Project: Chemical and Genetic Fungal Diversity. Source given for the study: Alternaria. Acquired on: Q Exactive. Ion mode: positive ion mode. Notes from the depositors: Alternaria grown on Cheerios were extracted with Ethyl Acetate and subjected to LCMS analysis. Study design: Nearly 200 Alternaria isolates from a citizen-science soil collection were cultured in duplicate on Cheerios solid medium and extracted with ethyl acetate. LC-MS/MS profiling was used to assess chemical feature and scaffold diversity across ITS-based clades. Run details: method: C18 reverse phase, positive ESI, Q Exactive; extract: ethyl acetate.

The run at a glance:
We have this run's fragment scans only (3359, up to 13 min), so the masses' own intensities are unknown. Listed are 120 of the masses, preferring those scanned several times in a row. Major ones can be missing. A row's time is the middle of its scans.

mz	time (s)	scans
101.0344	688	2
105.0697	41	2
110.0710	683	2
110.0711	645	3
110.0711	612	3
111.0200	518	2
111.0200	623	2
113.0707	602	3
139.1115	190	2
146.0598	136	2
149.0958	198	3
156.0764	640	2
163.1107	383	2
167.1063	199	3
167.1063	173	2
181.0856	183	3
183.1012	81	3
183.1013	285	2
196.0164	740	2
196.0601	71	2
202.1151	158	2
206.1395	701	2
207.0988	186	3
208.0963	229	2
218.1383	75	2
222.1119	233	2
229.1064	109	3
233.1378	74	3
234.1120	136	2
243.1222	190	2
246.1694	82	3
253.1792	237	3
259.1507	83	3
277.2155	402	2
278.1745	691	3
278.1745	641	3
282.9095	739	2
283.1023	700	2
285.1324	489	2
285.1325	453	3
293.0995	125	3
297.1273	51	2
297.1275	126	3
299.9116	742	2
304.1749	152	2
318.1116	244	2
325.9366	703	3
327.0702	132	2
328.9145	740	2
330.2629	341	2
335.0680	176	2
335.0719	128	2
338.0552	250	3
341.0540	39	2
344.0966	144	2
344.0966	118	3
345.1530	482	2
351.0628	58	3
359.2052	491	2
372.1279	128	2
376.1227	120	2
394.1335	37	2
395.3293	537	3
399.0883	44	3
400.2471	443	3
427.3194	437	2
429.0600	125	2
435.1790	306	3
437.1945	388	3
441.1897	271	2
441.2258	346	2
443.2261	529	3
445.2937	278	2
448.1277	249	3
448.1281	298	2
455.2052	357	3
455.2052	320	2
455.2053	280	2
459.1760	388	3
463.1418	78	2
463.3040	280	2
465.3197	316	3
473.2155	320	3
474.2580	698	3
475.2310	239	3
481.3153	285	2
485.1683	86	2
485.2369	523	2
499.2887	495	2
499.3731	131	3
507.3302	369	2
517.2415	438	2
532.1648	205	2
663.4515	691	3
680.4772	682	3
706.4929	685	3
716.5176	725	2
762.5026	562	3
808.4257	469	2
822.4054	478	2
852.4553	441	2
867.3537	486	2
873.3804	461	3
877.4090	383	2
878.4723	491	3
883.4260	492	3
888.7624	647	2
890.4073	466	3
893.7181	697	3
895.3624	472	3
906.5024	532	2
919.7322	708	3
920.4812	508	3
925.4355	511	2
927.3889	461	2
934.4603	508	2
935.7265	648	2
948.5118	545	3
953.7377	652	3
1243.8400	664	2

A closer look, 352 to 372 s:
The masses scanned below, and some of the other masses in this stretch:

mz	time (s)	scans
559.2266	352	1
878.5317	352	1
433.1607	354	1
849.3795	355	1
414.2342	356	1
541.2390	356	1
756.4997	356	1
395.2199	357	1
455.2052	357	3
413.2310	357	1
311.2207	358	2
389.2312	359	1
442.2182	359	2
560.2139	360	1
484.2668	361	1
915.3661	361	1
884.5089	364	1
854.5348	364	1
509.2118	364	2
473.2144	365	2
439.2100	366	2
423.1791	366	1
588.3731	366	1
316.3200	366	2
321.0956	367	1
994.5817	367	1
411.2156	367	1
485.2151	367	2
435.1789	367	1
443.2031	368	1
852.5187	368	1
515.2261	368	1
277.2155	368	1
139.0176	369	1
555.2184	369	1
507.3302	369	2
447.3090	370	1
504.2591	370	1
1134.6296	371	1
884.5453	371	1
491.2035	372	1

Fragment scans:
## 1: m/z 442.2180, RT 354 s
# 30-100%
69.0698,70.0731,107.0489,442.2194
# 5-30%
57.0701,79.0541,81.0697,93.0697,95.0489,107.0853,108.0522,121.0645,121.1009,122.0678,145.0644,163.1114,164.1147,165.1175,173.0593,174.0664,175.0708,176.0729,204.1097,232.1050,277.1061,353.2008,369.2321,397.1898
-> Low-mass fragments fit 163.1114 C11H15O+, 121.0645 C8H9O+, 107.0489 C7H7O+, 93.0697 C7H9+, 69.0698 C5H9+. Formula: undetermined. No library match.

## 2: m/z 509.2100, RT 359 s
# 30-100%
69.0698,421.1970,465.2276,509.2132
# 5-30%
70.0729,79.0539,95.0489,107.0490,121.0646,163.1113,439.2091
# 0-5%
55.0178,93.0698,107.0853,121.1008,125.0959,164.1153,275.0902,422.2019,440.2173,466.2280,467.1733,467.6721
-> Low-mass fragments fit 163.1113 C11H15O+, 121.0646 C8H9O+, 107.0490 C7H7O+, 95.0489 C6H7O+, 69.0698 C5H9+. Formula: undetermined. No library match.

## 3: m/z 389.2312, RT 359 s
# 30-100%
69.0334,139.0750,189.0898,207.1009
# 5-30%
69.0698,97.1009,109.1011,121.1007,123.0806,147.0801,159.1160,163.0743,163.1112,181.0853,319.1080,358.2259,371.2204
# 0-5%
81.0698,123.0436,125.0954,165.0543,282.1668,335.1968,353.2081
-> Assigned product ions: 207.1009 C12H15O3+, 139.0750 C8H11O2+, 69.0334 C4H5O+. Likely formula C23H32O5 ([M+H]+, ion C23H33O5+). (p = 0.84)

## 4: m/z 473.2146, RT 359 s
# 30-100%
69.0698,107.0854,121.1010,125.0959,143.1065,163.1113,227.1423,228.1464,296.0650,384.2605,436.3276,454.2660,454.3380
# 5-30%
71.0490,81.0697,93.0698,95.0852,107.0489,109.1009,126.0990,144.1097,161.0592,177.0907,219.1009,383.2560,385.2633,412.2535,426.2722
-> Best ion formula, uncertain: C26H33O8+. A better scan would help confirm this. (p = 0.77)

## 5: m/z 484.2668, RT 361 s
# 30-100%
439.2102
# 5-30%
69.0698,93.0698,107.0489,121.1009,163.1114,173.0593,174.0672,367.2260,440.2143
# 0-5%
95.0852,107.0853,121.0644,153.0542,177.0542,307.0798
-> Precursor loses C2H7N to 439.2102. Best ion formula, uncertain: C26H39NNaO6+. A better scan would help confirm this.

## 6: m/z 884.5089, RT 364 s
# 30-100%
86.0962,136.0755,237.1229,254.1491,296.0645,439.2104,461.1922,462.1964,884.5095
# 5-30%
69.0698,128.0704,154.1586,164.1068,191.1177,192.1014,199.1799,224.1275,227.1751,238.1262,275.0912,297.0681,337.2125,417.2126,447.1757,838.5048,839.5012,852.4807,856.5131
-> Precursor loses CO to 856.5131, CH2O2 to 838.5048. Low-mass fragments fit 154.1586 C10H20N+, 136.0755 C8H10NO+, 128.0704 C6H10NO2+, 86.0962 C5H12N+, 69.0698 C5H9+. Formula: undetermined. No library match.

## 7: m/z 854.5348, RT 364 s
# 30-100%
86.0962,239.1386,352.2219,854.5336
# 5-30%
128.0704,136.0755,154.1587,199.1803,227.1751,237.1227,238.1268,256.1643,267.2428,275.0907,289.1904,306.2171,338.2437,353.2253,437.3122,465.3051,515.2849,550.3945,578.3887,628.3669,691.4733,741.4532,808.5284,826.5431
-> Precursor loses CH2O2 to 808.5284. Low-mass fragments fit 154.1587 C10H20N+, 136.0755 C8H10NO+, 128.0704 C6H10NO2+, 86.0962 C5H12N+. Formula: undetermined. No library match.

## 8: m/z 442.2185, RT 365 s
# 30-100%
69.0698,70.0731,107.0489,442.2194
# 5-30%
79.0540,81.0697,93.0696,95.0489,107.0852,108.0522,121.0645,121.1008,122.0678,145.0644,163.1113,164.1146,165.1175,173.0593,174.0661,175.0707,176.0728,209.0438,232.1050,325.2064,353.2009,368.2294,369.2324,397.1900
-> Low-mass fragments fit 163.1113 C11H15O+, 121.1008 C9H13+, 121.0645 C8H9O+, 107.0489 C7H7O+, 69.0698 C5H9+. Formula: undetermined. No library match.

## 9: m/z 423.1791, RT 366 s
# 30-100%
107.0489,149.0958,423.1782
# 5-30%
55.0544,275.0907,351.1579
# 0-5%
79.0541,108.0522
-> Composition C25H27O6+; not identified further. (p = 0.99)

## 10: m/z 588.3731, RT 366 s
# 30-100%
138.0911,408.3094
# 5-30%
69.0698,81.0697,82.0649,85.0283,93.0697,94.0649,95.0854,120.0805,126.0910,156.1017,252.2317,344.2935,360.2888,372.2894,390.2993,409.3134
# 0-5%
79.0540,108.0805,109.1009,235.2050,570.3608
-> Assigned product ions: 408.3094 C24H42NO4+, 360.2888 C23H38NO2+, 138.0911 C8H12NO+, 126.0910 C7H12NO+. Likely formula C30H53NO10 ([M+H]+, ion C30H54NO10+). (p = 0.82)

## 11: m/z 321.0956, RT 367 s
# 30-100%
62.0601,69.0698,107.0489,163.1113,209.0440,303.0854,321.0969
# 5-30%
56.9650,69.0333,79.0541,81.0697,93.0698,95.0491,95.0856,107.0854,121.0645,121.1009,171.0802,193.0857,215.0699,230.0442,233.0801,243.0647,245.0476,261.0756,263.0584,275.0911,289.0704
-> Precursor loses H2O to 303.0854, CH4O to 289.0704, CH2O2 to 275.0911, C2H4O2 to 261.0756. Assigned ions: 209.0440 C10H9O5+, 69.0698 C5H9+. Likely formula C16H16O7 ([M+H]+, ion C16H17O7+). (p = 0.81)

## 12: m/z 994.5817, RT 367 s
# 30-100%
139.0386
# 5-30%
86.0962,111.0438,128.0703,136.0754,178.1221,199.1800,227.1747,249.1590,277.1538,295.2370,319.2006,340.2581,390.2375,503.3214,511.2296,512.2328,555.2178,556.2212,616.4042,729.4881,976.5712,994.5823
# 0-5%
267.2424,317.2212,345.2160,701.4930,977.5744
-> Precursor loses H2O to 976.5712. Low-mass fragments fit 139.0386 C7H7O3+, 136.0754 C8H10NO+, 128.0703 C6H10NO2+, 111.0438 C6H7O2+, 86.0962 C5H12N+. Formula: undetermined. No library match.

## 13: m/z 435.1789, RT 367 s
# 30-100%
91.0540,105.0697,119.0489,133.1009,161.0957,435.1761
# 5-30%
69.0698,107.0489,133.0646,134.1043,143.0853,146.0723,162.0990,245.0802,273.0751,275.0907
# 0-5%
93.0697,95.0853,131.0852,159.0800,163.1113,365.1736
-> Assigned product ions: 161.0957 C11H13O+, 133.1009 C10H13+, 91.0540 C7H7+. Best ion formula, uncertain: C26H27O6+. (p = 0.61)

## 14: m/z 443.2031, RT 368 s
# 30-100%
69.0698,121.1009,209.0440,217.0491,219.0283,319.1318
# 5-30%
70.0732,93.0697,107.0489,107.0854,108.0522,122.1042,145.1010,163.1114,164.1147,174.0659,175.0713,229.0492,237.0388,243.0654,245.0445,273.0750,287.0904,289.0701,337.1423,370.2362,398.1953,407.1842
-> Best ion formula, uncertain: C23H32NaO7+. Another ion of the same compound would help confirm this. (p = 0.72)

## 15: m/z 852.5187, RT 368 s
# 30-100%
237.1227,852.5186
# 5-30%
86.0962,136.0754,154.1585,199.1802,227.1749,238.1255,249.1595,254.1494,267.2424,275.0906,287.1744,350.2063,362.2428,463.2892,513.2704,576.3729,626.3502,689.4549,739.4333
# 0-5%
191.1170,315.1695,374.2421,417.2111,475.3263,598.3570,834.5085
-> Low-mass fragments fit 154.1585 C10H20N+, 136.0754 C8H10NO+, 86.0962 C5H12N+. Formula: undetermined. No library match.

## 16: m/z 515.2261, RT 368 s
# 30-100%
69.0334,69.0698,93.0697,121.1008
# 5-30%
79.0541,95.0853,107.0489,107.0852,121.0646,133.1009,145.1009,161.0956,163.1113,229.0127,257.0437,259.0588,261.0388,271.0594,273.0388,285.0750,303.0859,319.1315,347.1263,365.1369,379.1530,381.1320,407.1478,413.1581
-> Fragment formulas: 121.1008 C9H13+, 69.0698 C5H9+. Best ion formula, uncertain: C28H35O9+. (p = 0.82)

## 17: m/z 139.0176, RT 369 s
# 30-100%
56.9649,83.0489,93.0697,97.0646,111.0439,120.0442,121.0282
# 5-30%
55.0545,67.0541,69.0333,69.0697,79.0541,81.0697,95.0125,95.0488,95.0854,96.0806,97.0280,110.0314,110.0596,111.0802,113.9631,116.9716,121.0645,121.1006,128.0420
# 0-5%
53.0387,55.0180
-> Reads as calcium adduct ion (CaC4H7N2O+). A better scan would help confirm this. (p = 0.77)

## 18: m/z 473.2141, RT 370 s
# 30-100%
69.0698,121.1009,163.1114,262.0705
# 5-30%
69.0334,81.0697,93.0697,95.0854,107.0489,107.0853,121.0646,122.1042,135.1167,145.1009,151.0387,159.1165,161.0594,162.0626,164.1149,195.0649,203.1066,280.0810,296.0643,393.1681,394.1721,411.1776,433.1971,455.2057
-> Low-mass fragments fit 163.1114 C11H15O+, 121.1009 C9H13+, 107.0489 C7H7O+, 93.0697 C7H9+, 69.0698 C5H9+. Formula: undetermined. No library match.

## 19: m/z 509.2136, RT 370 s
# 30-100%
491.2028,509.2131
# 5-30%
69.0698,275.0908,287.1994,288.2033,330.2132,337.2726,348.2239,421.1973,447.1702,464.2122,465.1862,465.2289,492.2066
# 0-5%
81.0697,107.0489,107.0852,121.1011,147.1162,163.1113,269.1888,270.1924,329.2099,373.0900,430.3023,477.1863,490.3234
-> Likely formula C27H34O8 ([M+Na]+, ion C27H34NaO8+). (p = 0.93)

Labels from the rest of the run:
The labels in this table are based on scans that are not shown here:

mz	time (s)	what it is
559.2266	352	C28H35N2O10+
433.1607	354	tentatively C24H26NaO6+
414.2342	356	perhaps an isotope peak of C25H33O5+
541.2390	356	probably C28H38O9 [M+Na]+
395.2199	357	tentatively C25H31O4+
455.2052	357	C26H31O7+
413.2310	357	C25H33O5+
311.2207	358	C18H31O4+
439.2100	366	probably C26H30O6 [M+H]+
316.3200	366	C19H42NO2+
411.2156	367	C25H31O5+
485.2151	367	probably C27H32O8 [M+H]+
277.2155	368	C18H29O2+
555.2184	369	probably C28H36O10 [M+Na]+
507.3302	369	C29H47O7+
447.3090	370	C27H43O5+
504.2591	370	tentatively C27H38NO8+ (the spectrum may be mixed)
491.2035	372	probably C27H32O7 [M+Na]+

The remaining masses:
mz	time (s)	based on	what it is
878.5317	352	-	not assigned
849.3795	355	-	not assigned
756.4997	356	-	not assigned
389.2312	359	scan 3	probably C23H32O5 [M+H]+
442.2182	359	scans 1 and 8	not assigned
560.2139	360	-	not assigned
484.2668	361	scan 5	tentatively C26H39NNaO6+
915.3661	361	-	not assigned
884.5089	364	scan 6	not assigned
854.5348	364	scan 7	not assigned
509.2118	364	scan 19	probably C27H34O8 [M+Na]+
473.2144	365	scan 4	tentatively C26H33O8+
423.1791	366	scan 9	C25H27O6+
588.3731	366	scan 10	probably C30H53NO10 [M+H]+
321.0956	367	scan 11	probably C16H16O7 [M+H]+
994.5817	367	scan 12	not assigned
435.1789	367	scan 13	tentatively C26H27O6+
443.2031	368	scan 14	tentatively C23H32NaO7+
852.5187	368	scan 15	not assigned
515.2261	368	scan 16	tentatively C28H35O9+
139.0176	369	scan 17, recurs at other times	probably a calcium adduct ion (perhaps background, or a peak's tail)
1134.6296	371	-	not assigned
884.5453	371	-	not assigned